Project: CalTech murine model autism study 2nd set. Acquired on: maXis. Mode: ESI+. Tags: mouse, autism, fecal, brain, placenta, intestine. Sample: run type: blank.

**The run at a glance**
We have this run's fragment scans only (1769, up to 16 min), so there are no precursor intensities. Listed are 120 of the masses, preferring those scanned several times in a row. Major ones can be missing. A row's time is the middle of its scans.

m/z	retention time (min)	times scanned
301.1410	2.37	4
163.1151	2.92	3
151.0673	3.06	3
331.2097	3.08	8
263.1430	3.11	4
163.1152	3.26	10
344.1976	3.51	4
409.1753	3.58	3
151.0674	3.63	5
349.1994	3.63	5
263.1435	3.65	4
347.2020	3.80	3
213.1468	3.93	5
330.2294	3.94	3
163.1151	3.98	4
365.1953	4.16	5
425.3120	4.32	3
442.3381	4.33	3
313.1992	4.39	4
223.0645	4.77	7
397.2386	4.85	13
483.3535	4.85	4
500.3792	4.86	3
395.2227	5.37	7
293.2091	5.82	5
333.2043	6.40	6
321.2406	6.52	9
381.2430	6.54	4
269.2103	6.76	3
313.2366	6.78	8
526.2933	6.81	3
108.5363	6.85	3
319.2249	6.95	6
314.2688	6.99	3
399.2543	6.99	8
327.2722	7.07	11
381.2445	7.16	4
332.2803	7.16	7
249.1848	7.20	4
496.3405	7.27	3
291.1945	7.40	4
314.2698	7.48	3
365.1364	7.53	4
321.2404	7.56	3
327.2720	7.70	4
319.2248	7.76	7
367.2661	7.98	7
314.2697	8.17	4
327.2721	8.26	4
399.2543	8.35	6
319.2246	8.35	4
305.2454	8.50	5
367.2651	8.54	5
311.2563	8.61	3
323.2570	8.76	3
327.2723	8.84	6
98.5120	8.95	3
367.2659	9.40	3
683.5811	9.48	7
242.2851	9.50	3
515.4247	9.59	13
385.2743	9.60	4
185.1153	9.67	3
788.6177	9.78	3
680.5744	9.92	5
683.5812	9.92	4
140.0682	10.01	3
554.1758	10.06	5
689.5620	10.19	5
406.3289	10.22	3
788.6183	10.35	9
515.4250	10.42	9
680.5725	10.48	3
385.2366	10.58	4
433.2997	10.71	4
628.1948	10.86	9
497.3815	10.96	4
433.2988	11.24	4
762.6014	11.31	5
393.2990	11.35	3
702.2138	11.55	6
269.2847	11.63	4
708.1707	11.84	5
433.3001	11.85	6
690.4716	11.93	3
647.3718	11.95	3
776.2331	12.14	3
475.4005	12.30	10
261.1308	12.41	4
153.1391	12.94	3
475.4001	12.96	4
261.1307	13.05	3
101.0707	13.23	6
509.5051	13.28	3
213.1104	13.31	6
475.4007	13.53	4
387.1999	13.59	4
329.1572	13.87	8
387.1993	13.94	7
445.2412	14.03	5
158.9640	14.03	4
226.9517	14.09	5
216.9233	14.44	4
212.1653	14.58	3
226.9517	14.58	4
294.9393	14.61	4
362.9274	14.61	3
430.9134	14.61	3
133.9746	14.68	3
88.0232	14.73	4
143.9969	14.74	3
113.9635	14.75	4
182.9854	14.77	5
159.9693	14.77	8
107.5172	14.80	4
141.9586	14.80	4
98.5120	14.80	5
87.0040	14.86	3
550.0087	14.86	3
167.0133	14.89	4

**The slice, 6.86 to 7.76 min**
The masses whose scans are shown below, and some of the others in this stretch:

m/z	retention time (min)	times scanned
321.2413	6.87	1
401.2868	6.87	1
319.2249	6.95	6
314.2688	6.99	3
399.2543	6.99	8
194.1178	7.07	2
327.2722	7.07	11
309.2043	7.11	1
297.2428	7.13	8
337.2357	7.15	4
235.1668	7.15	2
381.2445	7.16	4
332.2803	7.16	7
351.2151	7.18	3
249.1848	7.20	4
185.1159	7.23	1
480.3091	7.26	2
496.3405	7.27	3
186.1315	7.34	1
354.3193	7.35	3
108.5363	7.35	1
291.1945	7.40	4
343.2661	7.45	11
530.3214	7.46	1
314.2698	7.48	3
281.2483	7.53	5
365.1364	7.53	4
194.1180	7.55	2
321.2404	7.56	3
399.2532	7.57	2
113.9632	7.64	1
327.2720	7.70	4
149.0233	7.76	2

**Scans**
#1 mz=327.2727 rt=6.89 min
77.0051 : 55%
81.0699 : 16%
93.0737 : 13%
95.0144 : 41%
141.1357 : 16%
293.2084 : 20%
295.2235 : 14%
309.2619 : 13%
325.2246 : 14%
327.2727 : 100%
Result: Neutral losses: H2O to 309.2619. Low-mass fragments fit 81.0699 C6H9+.

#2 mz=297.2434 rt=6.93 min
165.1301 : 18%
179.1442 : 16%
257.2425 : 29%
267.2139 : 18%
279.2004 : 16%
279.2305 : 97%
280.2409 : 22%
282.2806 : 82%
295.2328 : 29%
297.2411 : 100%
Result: Composition C18H33O3+; not identified further. Some main peaks are unassigned, so the spectrum may be mixed.

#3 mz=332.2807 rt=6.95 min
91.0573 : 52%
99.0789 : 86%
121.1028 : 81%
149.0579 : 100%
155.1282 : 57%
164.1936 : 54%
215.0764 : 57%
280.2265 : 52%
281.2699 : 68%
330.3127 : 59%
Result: Best ion formula, uncertain: C18H38NO4+. This ion alone may not settle the call. Some main peaks are unassigned, so the spectrum may be mixed.

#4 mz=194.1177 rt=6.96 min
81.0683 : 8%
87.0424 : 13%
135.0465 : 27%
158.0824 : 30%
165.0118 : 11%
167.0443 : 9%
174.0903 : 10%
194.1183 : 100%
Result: Best ion formula, uncertain: C11H16NO2+. A better scan would help confirm this.

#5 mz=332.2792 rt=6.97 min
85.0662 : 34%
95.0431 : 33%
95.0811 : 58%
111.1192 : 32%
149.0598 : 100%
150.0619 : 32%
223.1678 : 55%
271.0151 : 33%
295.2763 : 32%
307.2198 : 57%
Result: Best ion formula, uncertain: C18H38NO4+. This ion alone may not settle the call. Some main peaks are unassigned, so the spectrum may be mixed.

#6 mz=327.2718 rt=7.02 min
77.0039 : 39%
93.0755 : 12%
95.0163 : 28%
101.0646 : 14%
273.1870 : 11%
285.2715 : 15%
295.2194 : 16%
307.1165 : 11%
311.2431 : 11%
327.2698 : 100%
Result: Unknown.

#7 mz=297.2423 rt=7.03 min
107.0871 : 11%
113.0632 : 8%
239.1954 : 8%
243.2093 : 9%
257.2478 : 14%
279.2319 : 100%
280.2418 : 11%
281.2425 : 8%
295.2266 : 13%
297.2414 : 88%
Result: Composition C18H33O3+; not identified further.
Assigned peaks:
243.2093 C18H27+ (loss of 3 H2O)
279.2319 C18H31O2+ (loss of H2O)
297.2414 C18H33O3+ precursor

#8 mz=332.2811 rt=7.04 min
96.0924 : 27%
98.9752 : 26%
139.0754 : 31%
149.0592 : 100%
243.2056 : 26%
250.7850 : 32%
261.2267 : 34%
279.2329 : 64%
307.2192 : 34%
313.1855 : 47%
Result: Unknown.

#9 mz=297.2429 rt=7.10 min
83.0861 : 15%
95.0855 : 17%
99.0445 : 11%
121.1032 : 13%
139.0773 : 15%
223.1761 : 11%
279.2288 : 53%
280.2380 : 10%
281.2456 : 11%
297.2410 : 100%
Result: Best ion formula, uncertain: C18H33O3+.

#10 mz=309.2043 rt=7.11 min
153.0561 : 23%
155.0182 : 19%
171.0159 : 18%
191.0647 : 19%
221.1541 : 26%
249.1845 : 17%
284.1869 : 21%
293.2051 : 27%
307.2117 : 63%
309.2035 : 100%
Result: Neutral losses: C2H4O2 to 249.1845.

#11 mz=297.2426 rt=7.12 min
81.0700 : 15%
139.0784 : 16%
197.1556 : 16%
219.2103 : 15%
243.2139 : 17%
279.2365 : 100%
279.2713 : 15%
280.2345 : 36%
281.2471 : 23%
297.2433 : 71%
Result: Best ion formula, uncertain: C18H33O3+. Some main peaks are unassigned, so the spectrum may be mixed.

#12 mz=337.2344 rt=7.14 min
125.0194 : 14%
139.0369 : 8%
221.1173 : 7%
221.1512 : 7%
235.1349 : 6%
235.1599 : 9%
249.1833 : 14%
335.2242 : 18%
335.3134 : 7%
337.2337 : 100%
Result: Unknown.

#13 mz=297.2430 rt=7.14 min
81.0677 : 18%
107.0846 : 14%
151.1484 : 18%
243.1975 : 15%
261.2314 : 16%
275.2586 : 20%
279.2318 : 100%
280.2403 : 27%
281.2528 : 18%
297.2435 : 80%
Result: Composition C18H33O3+; not identified further.

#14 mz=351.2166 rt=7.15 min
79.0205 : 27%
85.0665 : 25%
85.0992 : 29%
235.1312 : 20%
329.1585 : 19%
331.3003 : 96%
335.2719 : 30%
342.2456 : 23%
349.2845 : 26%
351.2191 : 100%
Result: Best ion formula, uncertain: C20H31O5+. This spectrum alone may not be enough to confirm it. Some main peaks are unassigned, so the spectrum may be mixed.

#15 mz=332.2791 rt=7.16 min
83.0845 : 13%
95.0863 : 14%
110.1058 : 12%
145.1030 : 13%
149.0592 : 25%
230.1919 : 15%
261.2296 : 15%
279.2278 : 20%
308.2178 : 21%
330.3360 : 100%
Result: Best ion formula, uncertain: C18H38NO4+. This spectrum alone may not be enough to confirm it. Some main peaks are unassigned, so the spectrum may be mixed.

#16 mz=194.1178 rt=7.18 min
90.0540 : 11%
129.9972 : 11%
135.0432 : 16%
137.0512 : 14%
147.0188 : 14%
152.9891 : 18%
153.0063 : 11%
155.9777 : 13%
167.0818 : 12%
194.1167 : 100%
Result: Best ion formula, uncertain: C11H16NO2+.

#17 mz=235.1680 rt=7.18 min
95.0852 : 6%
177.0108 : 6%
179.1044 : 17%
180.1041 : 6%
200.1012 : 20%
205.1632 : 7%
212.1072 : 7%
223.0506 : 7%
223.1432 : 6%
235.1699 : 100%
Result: Best ion formula, uncertain: C15H23O2+. A better scan would help confirm this.

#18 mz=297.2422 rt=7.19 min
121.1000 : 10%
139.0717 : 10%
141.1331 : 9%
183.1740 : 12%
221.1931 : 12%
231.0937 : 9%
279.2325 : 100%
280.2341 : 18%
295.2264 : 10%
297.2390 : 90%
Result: Neutral losses: H2O to 279.2325. Tentative formulas, best first: C18H33O3+, score 0.93. Top candidate: [M+H]+ of C18H32O3. Assuming C18H33O3+: fragments: 279.2325 C18H31O2+, 183.1740 C12H23O+.

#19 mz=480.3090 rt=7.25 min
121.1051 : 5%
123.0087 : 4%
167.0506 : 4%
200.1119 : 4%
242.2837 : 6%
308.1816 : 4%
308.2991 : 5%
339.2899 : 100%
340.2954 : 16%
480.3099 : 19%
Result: LPE 18:1, C23H46NO7P, [M+H]+; lysophosphatidylethanolamine by its class-specific fragments.
Assigned peaks:
167.0506 C12H7O+
242.2837 C16H36N+
339.2899 C21H39O3+ (loss of C2H8NO4P)
480.3099 C23H47NO7P+ precursor

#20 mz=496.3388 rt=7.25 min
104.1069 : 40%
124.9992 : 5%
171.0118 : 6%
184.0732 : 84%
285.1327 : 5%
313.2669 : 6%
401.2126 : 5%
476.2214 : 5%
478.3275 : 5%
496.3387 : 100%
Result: Lipid: LPC 16:0 (C24H50NO7P, [M+H]+).
Assigned peaks:
104.1069 C5H14NO+
124.9992 C2H6O4P+
184.0732 C5H15NO4P+
478.3275 C24H49NO6P+ (loss of H2O)
496.3387 C24H51NO7P+ precursor

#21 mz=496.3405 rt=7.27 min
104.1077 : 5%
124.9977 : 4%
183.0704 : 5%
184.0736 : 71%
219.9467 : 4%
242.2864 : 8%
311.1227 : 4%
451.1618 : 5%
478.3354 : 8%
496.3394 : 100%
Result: LPC 16:0, C24H50NO7P, [M+H]+; lysophosphatidylcholine by its class-specific fragments.
Assigned peaks:
104.1077 C5H14NO+
184.0736 C5H15NO4P+
242.2864 C16H36N+
496.3394 C24H51NO7P+ precursor

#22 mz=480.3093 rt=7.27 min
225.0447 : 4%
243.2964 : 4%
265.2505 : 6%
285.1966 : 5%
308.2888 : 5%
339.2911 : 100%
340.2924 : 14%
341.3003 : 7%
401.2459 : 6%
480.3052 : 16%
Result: Lipid: LPE 18:1 (C23H46NO7P, [M+H]+).
Assigned peaks:
339.2911 C21H39O3+ (loss of C2H8NO4P)
401.2459 C21H38O5P+
480.3052 C23H47NO7P+ precursor

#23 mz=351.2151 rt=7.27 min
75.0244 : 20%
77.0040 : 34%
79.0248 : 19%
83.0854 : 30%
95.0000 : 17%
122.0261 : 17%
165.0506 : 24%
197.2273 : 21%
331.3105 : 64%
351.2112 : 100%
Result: Low-mass fragments fit 83.0854 C6H11+.

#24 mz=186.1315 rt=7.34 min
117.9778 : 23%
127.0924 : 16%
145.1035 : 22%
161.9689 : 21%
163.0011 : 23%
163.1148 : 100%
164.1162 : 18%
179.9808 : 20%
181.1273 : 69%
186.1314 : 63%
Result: No confident match or formula.

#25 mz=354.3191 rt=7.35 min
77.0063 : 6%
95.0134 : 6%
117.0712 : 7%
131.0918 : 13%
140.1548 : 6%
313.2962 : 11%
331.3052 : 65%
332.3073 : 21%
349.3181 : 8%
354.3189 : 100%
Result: Low-mass fragments fit 117.0712 C9H9+, 95.0134 C5H3O2+.

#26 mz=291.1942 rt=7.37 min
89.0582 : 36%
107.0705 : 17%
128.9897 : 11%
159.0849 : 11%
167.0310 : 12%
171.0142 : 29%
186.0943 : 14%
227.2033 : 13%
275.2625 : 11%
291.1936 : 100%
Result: Best ion formula, uncertain: C16H28NaO3+. This ion alone may not settle the call.

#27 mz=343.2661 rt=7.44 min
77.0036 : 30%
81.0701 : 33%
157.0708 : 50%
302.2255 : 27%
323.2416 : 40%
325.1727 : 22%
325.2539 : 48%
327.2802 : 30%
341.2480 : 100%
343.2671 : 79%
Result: Neutral losses: H2O to 325.2539. Low-mass fragments fit 81.0701 C6H9+.

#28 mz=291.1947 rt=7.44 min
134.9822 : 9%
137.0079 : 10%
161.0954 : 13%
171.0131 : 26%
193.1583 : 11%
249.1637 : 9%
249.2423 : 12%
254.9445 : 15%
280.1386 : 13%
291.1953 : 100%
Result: Best ion formula, uncertain: C16H28NaO3+. This ion alone may not settle the call.

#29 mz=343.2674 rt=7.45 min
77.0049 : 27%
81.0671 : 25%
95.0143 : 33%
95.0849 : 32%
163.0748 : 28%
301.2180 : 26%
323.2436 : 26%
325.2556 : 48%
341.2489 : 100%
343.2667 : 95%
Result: Neutral losses: H2O to 325.2556.

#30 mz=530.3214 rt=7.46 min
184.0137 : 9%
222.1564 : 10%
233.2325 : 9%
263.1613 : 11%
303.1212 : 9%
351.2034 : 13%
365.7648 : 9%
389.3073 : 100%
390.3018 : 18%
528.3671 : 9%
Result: Tentatively the lipid LPE 22:4 (C27H48NO7P, [M+H]+). A better scan would help confirm this.
Assigned peaks:
389.3073 C25H41O3+ (loss of C2H8NO4P)
390.3018 C24H40NO3+ (loss of C3H9O4P)

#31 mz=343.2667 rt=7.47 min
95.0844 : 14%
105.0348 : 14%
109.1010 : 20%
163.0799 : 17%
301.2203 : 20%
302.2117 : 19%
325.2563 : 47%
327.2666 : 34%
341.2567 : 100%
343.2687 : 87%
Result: Neutral losses: H2O to 325.2563, C3H6 to 301.2203. Low-mass fragments fit 109.1010 C8H13+.

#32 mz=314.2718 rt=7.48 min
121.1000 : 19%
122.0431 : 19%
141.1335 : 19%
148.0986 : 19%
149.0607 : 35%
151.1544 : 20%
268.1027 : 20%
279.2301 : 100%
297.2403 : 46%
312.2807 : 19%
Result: Best ion formula, uncertain: C18H36NO3+. A better scan would help confirm this. Some main peaks are unassigned, so the spectrum may be mixed.

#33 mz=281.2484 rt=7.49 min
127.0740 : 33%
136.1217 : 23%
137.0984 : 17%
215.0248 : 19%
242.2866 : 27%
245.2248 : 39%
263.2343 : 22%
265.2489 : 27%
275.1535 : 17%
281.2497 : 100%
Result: Composition C18H33O2+; not identified further. Some main peaks are unassigned, so the spectrum may be mixed.

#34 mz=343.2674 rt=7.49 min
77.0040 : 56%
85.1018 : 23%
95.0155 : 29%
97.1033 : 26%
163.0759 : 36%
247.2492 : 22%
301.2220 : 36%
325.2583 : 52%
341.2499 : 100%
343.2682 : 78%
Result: Neutral losses: H2O to 325.2583, C3H6 to 301.2220. Low-mass fragments fit 85.1018 C6H13+.

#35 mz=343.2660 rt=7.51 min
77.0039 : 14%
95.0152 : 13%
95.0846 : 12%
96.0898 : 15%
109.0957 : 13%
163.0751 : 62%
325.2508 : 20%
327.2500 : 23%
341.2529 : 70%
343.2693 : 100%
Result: No confident match or formula.

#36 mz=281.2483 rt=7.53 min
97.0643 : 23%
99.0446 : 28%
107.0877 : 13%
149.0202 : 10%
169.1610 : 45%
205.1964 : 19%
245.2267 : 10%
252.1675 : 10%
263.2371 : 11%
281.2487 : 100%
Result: Best ion formula, uncertain: C18H33O2+.

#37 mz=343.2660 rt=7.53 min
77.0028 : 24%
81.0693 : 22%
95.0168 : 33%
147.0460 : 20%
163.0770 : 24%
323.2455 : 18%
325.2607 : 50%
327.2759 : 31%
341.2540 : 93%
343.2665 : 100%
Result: Unknown.

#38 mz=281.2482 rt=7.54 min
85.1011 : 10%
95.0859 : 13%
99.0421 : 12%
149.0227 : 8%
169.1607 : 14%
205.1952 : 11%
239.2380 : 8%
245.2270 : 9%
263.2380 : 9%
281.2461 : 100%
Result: Composition C18H33O2+; not identified further.

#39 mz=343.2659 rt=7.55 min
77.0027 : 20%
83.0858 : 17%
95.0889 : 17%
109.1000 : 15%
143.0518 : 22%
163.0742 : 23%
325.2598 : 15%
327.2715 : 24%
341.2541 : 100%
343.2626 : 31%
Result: Low-mass fragments fit 83.0858 C6H11+.

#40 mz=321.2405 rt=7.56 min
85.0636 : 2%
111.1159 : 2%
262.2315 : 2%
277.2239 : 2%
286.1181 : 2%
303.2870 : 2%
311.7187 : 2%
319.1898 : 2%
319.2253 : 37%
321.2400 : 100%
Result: Tentative formulas, best first: C20H33O3+, score 0.51. Top candidate: [M+H]+ of C20H32O3.

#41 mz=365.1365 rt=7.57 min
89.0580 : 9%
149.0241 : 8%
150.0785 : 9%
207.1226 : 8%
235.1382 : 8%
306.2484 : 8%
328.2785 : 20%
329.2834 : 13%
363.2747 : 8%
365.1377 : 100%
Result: Best ion formula, uncertain: C20H22NaO5+.

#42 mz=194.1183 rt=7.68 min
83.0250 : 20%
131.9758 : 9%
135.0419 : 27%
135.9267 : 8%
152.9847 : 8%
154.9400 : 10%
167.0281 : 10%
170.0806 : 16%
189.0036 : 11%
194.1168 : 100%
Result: Best ion formula, uncertain: C11H16NO2+. A better scan would help confirm this.

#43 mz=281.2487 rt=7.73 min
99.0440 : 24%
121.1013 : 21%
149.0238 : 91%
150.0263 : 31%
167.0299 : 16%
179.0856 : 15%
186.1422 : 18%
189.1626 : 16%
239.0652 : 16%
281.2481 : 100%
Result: Best ion formula, uncertain: C18H33O2+. Some main peaks are unassigned, so the spectrum may be mixed.

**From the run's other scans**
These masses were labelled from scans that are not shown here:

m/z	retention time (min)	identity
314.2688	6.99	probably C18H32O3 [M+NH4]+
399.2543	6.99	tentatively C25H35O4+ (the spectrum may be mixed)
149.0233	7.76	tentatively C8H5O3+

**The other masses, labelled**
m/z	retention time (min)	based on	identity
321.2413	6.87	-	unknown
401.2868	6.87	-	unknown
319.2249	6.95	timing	probably [M+Na]+ of the molecule that gives 314.2688 (C18H32O3)
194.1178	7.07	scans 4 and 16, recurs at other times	tentatively C11H16NO2+ (perhaps background, or a peak's tail)
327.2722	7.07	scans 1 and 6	unknown
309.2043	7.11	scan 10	unknown
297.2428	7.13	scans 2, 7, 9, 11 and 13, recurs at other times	probably C18H33O3+ (the spectrum may be mixed) (perhaps background, or a peak's tail)
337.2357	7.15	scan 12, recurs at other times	unknown (perhaps background, or a peak's tail)
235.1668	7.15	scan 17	tentatively C15H23O2+
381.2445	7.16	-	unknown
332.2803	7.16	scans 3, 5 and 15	tentatively C18H38NO4+ (the spectrum may be mixed)
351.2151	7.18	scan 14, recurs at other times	tentatively C20H31O5+ (the spectrum may be mixed) (perhaps background, or a peak's tail)
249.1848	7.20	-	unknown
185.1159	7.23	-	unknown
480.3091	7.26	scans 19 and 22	LPE 18:1, C23H46NO7P [M+H]+
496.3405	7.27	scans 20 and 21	LPC 16:0, C24H50NO7P [M+H]+
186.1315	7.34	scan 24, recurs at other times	unknown (perhaps background, or a peak's tail)
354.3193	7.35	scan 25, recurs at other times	unknown (perhaps background, or a peak's tail)
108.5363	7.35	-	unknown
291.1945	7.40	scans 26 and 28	tentatively C16H28NaO3+
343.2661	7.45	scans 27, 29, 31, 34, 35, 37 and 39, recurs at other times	unknown (perhaps background, or a peak's tail)
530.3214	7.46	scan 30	tentatively LPE 22:4, C27H48NO7P [M+H]+
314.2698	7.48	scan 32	tentatively C18H36NO3+ (the spectrum may be mixed)
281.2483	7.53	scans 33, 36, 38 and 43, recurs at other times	probably C18H33O2+ (the spectrum may be mixed) (perhaps background, or a peak's tail)
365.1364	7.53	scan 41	tentatively C20H22NaO5+
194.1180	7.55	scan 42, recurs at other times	tentatively C11H16NO2+ (perhaps background, or a peak's tail)
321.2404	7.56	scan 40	unknown
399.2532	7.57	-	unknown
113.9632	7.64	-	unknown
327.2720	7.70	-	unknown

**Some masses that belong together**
- At 6.99 min, 2 masses probably come from one molecule, C18H32O3: 314.2688 [M+NH4]+ and 319.2249 [M+Na]+.